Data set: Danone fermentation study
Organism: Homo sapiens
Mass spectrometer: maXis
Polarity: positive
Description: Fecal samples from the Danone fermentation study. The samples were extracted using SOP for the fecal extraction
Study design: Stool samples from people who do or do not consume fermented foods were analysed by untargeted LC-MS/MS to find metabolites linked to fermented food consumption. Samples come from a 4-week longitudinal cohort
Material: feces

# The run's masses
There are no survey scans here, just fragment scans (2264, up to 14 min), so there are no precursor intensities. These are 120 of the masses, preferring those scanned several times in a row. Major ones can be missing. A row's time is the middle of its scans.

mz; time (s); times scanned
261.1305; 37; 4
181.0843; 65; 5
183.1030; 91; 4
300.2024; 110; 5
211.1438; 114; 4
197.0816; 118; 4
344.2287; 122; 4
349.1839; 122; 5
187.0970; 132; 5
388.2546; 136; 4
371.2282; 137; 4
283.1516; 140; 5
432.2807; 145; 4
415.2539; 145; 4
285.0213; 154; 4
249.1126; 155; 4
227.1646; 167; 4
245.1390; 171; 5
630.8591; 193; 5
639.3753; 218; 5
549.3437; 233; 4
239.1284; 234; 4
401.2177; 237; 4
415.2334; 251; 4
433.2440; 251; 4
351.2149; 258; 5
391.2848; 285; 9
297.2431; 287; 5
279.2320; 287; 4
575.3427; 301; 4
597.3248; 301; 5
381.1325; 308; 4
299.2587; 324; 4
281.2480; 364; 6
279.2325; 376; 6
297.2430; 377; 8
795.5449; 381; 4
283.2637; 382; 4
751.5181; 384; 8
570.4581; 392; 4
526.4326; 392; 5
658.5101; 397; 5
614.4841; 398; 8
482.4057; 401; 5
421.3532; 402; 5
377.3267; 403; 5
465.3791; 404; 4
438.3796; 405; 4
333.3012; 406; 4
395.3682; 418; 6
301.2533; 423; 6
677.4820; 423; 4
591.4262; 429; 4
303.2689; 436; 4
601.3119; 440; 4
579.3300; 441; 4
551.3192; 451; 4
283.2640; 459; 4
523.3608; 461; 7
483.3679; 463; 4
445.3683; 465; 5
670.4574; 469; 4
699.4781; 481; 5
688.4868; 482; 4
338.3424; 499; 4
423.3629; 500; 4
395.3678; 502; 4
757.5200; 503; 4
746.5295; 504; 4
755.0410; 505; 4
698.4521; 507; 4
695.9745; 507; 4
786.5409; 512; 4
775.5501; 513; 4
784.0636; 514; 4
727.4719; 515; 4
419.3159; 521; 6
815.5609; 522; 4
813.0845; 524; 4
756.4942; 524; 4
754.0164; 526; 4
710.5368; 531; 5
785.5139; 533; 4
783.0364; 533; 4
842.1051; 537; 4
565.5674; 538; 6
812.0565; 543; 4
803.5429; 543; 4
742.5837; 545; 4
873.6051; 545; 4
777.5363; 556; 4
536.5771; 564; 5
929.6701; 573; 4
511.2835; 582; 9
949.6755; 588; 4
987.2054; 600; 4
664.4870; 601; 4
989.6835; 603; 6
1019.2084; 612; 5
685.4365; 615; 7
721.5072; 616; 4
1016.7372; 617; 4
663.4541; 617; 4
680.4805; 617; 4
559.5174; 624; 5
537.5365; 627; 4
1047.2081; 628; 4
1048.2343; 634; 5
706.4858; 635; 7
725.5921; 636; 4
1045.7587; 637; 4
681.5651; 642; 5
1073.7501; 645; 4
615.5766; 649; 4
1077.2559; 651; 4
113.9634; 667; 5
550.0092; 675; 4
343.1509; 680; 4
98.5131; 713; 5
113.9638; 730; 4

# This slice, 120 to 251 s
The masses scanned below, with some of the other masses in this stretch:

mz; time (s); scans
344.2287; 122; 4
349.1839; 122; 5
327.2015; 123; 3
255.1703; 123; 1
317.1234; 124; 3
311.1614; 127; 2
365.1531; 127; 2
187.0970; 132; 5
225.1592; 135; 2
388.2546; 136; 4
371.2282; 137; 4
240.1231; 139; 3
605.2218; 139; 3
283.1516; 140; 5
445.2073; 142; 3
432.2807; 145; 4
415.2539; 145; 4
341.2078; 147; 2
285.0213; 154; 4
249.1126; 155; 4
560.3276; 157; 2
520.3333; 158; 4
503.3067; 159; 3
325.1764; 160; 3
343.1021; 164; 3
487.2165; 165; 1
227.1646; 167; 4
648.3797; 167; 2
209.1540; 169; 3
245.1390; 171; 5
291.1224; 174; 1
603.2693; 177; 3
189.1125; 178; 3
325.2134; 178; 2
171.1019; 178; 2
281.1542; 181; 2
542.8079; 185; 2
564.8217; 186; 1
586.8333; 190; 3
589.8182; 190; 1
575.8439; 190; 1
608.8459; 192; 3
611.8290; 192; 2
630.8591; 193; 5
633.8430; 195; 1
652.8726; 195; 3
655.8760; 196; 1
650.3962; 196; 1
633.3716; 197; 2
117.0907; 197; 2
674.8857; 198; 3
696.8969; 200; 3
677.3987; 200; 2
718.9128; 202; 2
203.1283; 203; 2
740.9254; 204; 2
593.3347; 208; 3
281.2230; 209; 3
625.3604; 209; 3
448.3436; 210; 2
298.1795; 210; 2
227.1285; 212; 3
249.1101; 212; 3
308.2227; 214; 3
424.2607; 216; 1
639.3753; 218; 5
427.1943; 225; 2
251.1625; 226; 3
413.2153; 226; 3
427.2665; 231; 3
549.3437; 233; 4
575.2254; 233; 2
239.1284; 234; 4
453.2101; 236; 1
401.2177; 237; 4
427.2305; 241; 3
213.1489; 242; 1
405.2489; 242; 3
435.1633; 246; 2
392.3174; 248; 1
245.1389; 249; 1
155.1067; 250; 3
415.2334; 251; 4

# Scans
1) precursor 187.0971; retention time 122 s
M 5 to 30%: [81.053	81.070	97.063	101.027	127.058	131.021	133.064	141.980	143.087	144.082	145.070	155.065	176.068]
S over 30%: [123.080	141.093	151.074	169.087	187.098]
Losses from the precursor: H2O to 169.087, CH2O2 + H2O to 123.080. Low-mass fragments fit 169.087 C9H13O3+, 144.082 C10H10N+, 81.070 C6H9+.

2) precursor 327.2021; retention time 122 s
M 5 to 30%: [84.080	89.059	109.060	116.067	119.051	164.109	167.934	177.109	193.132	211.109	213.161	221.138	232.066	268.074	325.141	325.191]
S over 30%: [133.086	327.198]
Low-mass fragments fit 89.059 C4H9O2+, 84.080 C5H10N+. Often a marker: 89.059 (polyethylene glycol unit), 84.080 (lysine or pipecolate immonium); isomers are possible.

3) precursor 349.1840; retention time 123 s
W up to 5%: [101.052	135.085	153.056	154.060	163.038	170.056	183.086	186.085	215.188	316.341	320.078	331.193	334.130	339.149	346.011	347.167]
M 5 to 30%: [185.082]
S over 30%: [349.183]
Likely heptaethylene glycol, OCCOCCOCCOCCOCCOCCOCCO (C14H30O8, [M+Na]+). (p = 0.86). Class: Organooxygen compounds. This ion alone may not settle the call.
Peak assignments:
- m/z 349.183 C14H30NaO8+ (precursor)
- m/z 185.082 C9H13O4+
- m/z 183.086 C6H15O6+

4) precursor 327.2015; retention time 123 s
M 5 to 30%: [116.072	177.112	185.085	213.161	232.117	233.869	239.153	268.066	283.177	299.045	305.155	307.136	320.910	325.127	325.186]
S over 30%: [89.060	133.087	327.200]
Appears at about the same time as scan 3, and together they fit one molecule, C14H30O8, as [M+Na]+ there and [M+H]+ here. That would make the ion C14H31O8+.

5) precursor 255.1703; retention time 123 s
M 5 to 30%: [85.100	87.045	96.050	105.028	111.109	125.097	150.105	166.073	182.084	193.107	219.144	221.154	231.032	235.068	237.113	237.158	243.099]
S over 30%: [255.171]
Tentative composition C13H23N2O3+. This scan alone may not settle the call.

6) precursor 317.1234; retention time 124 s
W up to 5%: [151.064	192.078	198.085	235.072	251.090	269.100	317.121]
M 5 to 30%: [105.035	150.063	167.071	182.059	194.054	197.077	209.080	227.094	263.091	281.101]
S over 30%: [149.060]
Tentative composition C14H21O8+. May be an in-source fragment. (p = 0.87).
Peak assignments:
- m/z 317.121 C14H21O8+ (precursor)
- m/z 281.101 C14H17O6+ (loss of 2 H2O)
- m/z 263.091 C14H15O5+ (loss of 3 H2O)
- m/z 209.080 C11H13O4+
- m/z 149.060 C9H9O2+

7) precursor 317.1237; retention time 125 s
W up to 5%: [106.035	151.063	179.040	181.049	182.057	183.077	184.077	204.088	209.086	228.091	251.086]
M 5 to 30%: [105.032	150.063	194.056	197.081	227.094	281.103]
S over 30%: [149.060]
Ion C14H21O8+, likely [M+H]+ of C14H20O8; structure open. This scan alone may not settle the call. (p = 0.82).
Peak assignments:
- m/z 281.103 C14H17O6+ (loss of 2 H2O)
- m/z 197.081 C10H13O4+
- m/z 149.060 C9H9O2+

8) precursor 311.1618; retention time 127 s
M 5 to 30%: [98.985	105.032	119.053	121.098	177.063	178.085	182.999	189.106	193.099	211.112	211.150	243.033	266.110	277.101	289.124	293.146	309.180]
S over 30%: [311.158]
Tentative composition C15H23N2O5+. This spectrum alone may not be enough to confirm it.

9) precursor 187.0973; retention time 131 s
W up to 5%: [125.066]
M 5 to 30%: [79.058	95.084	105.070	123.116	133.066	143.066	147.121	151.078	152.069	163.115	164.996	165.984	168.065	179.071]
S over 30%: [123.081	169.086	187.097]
Ion C9H15O4+, likely [M+H]+ of C9H14O4; structure open. This scan alone may not settle the call. (p = 0.88).
Peak assignments:
- m/z 187.097 C9H15O4+ (precursor)
- m/z 169.086 C9H13O3+ (loss of H2O)
- m/z 123.081 C8H11O+ (loss of CH2O2 + H2O)
- m/z 105.070 C8H9+

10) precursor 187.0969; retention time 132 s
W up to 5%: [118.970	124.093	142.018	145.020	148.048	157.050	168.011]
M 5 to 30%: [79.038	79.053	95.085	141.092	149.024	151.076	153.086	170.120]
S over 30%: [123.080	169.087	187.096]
Ion C9H15O4+, likely [M+H]+ of C9H14O4; structure open. This scan alone may not settle the call. (p = 0.91).
Peak assignments:
- m/z 187.096 C9H15O4+ (precursor)
- m/z 151.076 C9H11O2+ (loss of 2 H2O)
- m/z 141.092 C8H13O2+ (loss of CH2O2)
- m/z 123.080 C8H11O+ (loss of CH2O2 + H2O)
- m/z 95.085 C7H11+ (loss of C2H4O4)
- m/z 79.053 C6H7+
- m/z 79.038 C2H7O3+

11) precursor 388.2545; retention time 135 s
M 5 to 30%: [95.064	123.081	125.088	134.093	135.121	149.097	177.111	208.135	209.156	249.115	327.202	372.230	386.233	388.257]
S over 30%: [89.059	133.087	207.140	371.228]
Likely Octaethylene glycol, OCCOCCOCCOCCOCCOCCOCCOCCO (C16H34O9, [M+NH4]+). (p = 0.80). Class: Organooxygen compounds.
Candidates for C16H34O9 [M+NH4]+, with the chance of each:
- Octaethylene glycol, OCCOCCOCCOCCOCCOCCOCCOCCO 0.80
- other 0.20
Peak assignments:
- m/z 388.257 C16H38NO9+ (precursor)
- m/z 371.228 C16H35O9+ (loss of NH3)
- m/z 327.202 C14H31O8+ from *OCCOCCOCCOCCOCCOCCOCCO
- m/z 177.111 C8H17O4+ from *CCOCCOCCOCCO
- m/z 149.097 C10H13O+
- m/z 133.087 C6H13O3+ from *CCOCCOCCO
- m/z 123.081 C8H11O+
- m/z 89.059 C4H9O2+ from *CCOCCO

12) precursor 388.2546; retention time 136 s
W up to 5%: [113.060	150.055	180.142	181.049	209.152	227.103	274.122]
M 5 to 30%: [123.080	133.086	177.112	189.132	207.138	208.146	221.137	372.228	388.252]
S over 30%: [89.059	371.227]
Likely Octaethylene glycol, OCCOCCOCCOCCOCCOCCOCCOCCO (C16H34O9, [M+NH4]+). (p = 0.80).
Candidates for C16H34O9 [M+NH4]+, with the chance of each:
- Octaethylene glycol, OCCOCCOCCOCCOCCOCCOCCOCCO 0.80
- other 0.20
Peak assignments:
- m/z 388.252 C16H38NO9+ (precursor)
- m/z 371.227 C16H35O9+ (loss of NH3)
- m/z 209.152 C13H21O2+
- m/z 207.138 C13H19O2+
- m/z 181.049 C9H9O4+
- m/z 177.112 C8H17O4+ from *CCOCCOCCOCCO
- m/z 150.055 C8H8NO2+
- m/z 133.086 C6H13O3+ from *CCOCCOCCO
- m/z 123.080 C8H11O+
- m/z 113.060 C6H9O2+
- m/z 89.059 C4H9O2+ from *CCOCCO

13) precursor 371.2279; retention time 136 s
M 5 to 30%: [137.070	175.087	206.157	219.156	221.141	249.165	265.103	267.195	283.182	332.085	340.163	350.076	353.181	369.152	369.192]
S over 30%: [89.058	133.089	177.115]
Appears at about the same time as scan 11, and together they fit one molecule, C16H34O9, as [M+NH4]+ there and [M+H]+ here. Going by this scan only: No confident match or formula.

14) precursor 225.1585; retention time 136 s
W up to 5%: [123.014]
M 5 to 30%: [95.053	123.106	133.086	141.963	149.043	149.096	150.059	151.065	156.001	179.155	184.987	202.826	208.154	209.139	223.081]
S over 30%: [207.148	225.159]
The ion is C12H21N2O2+. This scan alone may not settle the call.

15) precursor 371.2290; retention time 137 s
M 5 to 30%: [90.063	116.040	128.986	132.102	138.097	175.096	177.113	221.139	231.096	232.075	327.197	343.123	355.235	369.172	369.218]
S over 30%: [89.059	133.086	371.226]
Elutes with scan 11, and together they fit one molecule, C16H34O9, as [M+NH4]+ there and [M+H]+ here. The ion is then C16H35O9+.
Peak assignments:
- m/z 371.226 C16H35O9+ (precursor)
- m/z 221.139 C10H21O5+
- m/z 175.096 C8H15O4+
- m/z 133.086 C6H13O3+
- m/z 89.059 C4H9O2+

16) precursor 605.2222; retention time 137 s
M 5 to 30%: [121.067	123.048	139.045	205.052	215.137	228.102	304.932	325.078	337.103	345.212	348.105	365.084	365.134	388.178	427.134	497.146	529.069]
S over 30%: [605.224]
Tentative composition C28H38NaO13+. This scan alone may not settle the call.

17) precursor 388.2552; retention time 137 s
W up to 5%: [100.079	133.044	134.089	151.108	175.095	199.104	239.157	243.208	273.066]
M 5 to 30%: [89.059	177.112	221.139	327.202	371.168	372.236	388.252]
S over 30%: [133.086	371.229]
Likely Octaethylene glycol, OCCOCCOCCOCCOCCOCCOCCOCCO (C16H34O9, [M+NH4]+). (p = 0.87). Class: Organooxygen compounds.
Candidates for C16H34O9 [M+NH4]+, with the chance of each:
- Octaethylene glycol, OCCOCCOCCOCCOCCOCCOCCOCCO 0.87
- other 0.13
Peak assignments:
- m/z 388.252 C16H38NO9+ (precursor)
- m/z 371.229 C16H35O9+ (loss of NH3)
- m/z 327.202 C14H31O8+ from *OCCOCCOCCOCCOCCOCCOCCO
- m/z 177.112 C8H17O4+ from *CCOCCOCCOCCO
- m/z 133.086 C6H13O3+ from *CCOCCOCCO
- m/z 89.059 C4H9O2+ from *CCOCCO

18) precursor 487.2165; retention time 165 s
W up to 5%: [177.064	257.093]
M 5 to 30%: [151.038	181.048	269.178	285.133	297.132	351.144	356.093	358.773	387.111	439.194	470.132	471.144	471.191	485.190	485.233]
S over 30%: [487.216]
Tentative composition C21H36NaO11+. This scan alone may not settle the call.

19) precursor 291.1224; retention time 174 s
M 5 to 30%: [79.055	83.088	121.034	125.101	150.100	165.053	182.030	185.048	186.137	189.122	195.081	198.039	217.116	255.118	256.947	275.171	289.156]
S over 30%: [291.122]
Tentative composition C16H19O5+. May be an in-source fragment.

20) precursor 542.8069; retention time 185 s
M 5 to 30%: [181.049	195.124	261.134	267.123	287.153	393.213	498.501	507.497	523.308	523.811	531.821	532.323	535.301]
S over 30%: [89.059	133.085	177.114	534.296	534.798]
Low-mass fragments fit 89.059 C4H9O2+. Often a marker: 89.059 (polyethylene glycol unit); isomers are possible.

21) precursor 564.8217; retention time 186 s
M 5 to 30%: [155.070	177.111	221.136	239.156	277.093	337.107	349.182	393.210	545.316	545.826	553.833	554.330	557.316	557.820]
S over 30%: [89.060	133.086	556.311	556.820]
Low-mass fragments fit 133.086 C6H13O3+, 89.060 C4H9O2+. Often a marker: 133.086 (polyethylene glycol unit), 89.060 (polyethylene glycol unit); isomers are possible.

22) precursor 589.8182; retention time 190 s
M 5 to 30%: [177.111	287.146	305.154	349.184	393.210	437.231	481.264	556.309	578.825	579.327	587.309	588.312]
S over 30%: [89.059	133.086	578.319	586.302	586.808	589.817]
Low-mass fragments fit 89.059 C4H9O2+. Often a marker: 89.059 (polyethylene glycol unit); isomers are possible.

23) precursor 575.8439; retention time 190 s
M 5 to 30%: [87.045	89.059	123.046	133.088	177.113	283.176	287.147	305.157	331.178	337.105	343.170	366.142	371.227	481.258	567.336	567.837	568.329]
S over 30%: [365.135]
Low-mass fragments fit 89.059 C4H9O2+, 87.045 C4H7O2+. Often a marker: 89.059 (polyethylene glycol unit); isomers are possible.

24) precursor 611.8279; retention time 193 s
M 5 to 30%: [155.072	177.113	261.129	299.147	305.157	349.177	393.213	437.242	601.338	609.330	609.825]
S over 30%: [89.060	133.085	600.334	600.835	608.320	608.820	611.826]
Low-mass fragments fit 89.060 C4H9O2+. Often a marker: 89.060 (polyethylene glycol unit); isomers are possible.

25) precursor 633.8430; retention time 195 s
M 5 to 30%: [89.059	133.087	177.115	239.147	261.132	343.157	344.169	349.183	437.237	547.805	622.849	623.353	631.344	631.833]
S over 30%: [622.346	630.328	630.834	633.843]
Low-mass fragments fit 89.059 C4H9O2+. Often a marker: 89.059 (polyethylene glycol unit); isomers are possible.

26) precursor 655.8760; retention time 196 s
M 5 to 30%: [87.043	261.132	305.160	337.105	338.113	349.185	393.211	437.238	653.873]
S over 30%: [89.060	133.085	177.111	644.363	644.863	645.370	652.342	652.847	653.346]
Low-mass fragments fit 89.060 C4H9O2+, 87.043 C4H7O2+. Often a marker: 89.060 (polyethylene glycol unit); isomers are possible.

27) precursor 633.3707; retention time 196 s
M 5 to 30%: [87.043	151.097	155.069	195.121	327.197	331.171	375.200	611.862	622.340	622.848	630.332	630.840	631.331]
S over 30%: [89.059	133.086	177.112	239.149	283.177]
Tentatively COC(=O)CCOCCOCCOCCOCCOCCOCCOCCOCCOCCOCCOCCOCCO (C28H56O15, [M+H]+). This scan alone may not settle the call. (p = 0.62).
Candidates for C28H56O15 [M+H]+, with the chance of each:
- COC(=O)CCOCCOCCOCCOCCOCCOCCOCCOCCOCCOCCOCCOCCO 0.62
- other 0.38
Peak assignments:
- m/z 331.171 C23H23O2+
- m/z 327.197 C21H27O3+
- m/z 239.149 C10H23O6+
- m/z 177.112 C8H17O4+
- m/z 155.069 C8H11O3+
- m/z 151.097 C6H15O4+
- m/z 133.086 C6H13O3+
- m/z 89.059 C4H9O2+
- m/z 87.043 C4H7O2+

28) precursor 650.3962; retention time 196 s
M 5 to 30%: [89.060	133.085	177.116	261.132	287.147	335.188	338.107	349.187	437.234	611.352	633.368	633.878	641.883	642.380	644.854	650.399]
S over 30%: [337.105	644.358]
Appears at about the same time as scan 27, and together they fit one molecule, C28H56O15, as [M+H]+ there and [M+NH4]+ here. That would make the ion C28H60NO15+.

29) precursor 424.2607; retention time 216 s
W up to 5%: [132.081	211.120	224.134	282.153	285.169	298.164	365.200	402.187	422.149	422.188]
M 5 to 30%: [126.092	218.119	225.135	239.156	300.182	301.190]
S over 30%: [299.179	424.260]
Low-mass fragments fit 132.081 C9H10N+, 126.092 C7H12NO+.

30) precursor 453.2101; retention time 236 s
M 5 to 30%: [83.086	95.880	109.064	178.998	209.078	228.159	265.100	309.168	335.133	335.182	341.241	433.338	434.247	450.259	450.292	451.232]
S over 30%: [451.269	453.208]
Low-mass fragments fit 83.086 C6H11+.

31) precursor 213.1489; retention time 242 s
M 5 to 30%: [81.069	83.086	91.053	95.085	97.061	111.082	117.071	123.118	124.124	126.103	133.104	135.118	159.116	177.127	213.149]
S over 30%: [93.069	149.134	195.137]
Ion C12H21O3+, likely [M+H]+ of C12H20O3; structure open. (p = 0.79).
Candidates, with the chance of each:
- Dodecanedioic acid, O=C(O)CCCCCCCCCCC(=O)O as [M+H-H2O]+ 0.17
- oxacyclotridecane-2,9-dione, O=C1CCCCCCC(=O)OCCCC1 as [M+H]+ 0.05
- other 0.78
Peak assignments:
- m/z 213.149 C12H21O3+ (precursor)
- m/z 195.137 C12H19O2+ (loss of H2O)
- m/z 177.127 C12H17O+ (loss of 2 H2O)
- m/z 159.116 C12H15+ (loss of 3 H2O)
- m/z 135.118 C10H15+ (loss of C2H6O3)
- m/z 95.085 C7H11+
- m/z 93.069 C7H9+
- m/z 91.053 C7H7+
- m/z 83.086 C6H11+
- m/z 81.069 C6H9+

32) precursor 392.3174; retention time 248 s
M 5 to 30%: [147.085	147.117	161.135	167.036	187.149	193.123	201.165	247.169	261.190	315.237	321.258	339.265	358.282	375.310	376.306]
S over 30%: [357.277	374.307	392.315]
The ion is C24H42NO3+. This scan alone may not settle the call.

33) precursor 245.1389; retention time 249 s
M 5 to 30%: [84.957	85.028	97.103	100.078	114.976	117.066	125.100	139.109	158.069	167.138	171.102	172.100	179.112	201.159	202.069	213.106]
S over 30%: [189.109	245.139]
The ion is C12H21O5+. This scan alone may not settle the call.

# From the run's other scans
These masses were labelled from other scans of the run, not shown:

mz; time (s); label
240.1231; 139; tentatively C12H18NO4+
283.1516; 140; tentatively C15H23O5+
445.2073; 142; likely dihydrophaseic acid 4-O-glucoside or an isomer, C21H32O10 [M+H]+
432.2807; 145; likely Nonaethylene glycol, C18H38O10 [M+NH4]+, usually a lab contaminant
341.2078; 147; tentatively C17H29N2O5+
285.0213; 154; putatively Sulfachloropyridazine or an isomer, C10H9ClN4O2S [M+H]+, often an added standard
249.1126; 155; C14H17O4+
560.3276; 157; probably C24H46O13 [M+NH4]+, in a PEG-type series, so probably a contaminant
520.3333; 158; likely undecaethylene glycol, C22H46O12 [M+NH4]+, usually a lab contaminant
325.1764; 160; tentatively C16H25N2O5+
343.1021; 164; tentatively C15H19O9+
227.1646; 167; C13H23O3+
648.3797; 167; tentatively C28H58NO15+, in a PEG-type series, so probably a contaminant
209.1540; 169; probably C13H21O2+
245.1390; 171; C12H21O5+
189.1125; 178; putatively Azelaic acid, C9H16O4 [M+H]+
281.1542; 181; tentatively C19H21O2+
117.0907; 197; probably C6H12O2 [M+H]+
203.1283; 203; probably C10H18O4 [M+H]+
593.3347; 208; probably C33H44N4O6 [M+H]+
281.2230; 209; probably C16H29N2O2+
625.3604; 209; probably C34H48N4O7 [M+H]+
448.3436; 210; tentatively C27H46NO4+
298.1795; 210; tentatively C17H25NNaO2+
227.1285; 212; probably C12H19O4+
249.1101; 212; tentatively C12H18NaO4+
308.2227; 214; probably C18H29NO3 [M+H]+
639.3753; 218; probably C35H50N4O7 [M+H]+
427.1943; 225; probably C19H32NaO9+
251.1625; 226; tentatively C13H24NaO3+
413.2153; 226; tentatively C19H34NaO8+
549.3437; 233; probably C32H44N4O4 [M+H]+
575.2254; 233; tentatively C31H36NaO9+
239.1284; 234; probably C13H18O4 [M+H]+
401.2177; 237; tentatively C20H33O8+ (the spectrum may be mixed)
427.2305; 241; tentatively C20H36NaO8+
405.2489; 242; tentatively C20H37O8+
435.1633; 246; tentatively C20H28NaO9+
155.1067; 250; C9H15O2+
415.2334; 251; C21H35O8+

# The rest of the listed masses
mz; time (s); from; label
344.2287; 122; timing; probably [M+NH4]+ of the molecule that gives 349.1839 (likely heptaethylene glycol), usually a lab contaminant
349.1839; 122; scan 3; likely heptaethylene glycol, C14H30O8 [M+Na]+, usually a lab contaminant
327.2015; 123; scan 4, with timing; probably [M+H]+ of the molecule that gives 349.1839 (likely heptaethylene glycol), usually a lab contaminant
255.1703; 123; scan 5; tentatively C13H23N2O3+
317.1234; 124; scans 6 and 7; probably C14H20O8 [M+H]+
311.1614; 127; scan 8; tentatively C15H23N2O5+
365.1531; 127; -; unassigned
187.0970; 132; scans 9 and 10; probably C9H14O4 [M+H]+
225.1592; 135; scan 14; probably C12H21N2O2+
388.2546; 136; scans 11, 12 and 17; likely Octaethylene glycol, C16H34O9 [M+NH4]+, usually a lab contaminant
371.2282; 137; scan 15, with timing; probably [M+H]+ of the molecule that gives 388.2546 (likely Octaethylene glycol), usually a lab contaminant
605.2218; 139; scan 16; tentatively C28H38NaO13+
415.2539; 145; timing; probably [M+H]+ of the molecule that gives 432.2807 (likely Nonaethylene glycol), usually a lab contaminant
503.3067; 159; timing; probably [M+H]+ of the molecule that gives 520.3333 (likely undecaethylene glycol), usually a lab contaminant
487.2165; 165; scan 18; tentatively C21H36NaO11+
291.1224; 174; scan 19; tentatively C16H19O5+
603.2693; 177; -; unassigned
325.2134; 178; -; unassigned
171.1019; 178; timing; probably [M+H-H2O]+ of the molecule that gives 189.1125 (putatively Azelaic acid)
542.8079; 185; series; probably a PEG-type polymer or detergent, one of a series with steps of C2H4O
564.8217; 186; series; probably a PEG-type polymer or detergent, one of a series with steps of C2H4O
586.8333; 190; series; probably a PEG-type polymer or detergent, one of a series with steps of C2H4O
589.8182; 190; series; probably a PEG-type polymer or detergent, one of a series with steps of C2H4O
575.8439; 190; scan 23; unassigned
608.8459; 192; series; probably a PEG-type polymer or detergent, one of a series with steps of C2H4O
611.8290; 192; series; probably a PEG-type polymer or detergent, one of a series with steps of C2H4O
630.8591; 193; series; probably a PEG-type polymer or detergent, one of a series with steps of C2H4O
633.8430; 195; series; probably a PEG-type polymer or detergent, one of a series with steps of C2H4O
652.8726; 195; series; probably a PEG-type polymer or detergent, one of a series with steps of C2H4O
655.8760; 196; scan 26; unassigned
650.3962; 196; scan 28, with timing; probably [M+NH4]+ of the molecule that gives 633.3716 (C28H56O15), usually a lab contaminant
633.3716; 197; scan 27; tentatively COC(=O)CCOCCOCCOCCOCCOCCOCCOCCOCCOCCOCCOCCOCCO, C28H56O15 [M+H]+, usually a lab contaminant
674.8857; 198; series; probably a PEG-type polymer or detergent, one of a series with steps of C2H4O
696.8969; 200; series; probably a PEG-type polymer or detergent, one of a series with steps of C2H4O
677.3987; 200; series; probably a PEG-type polymer or detergent, one of a series with steps of C2H4O
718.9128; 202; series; probably a PEG-type polymer or detergent, one of a series with steps of C2H4O
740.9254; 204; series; probably a PEG-type polymer or detergent, one of a series with steps of C2H4O
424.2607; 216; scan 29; unassigned
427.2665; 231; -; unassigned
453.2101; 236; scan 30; unassigned
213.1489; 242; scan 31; probably C12H20O3 [M+H]+
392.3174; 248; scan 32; probably C24H42NO3+
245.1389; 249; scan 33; probably C12H21O5+

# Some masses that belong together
- At 122 s, 3 masses probably come from one molecule, likely heptaethylene glycol (C14H30O8), usually a lab contaminant: 349.1839 [M+Na]+, 327.2015 [M+H]+ and 344.2287 [M+NH4]+.
- At 136 s, 2 masses probably come from one molecule, likely Octaethylene glycol (C16H34O9), usually a lab contaminant: 388.2546 [M+NH4]+ and 371.2282 [M+H]+.
- At 145 s, 2 masses probably come from one molecule, likely Nonaethylene glycol (C18H38O10), usually a lab contaminant: 432.2807 [M+NH4]+ and 415.2539 [M+H]+.
- At 158 s, 2 masses probably come from one molecule, likely undecaethylene glycol (C22H46O12), usually a lab contaminant: 520.3333 [M+NH4]+ and 503.3067 [M+H]+.
- At 178 s, 2 masses probably come from one molecule, putatively Azelaic acid (C9H16O4): 189.1125 [M+H]+ and 171.1019 [M+H-H2O]+.
- At 197 s, 2 masses probably come from one molecule, tentatively COC(=O)CCOCCOCCOCCOCCOCCOCCOCCOCCOCCOCCOCCOCCO (C28H56O15), usually a lab contaminant: 633.3716 [M+H]+ and 650.3962 [M+NH4]+.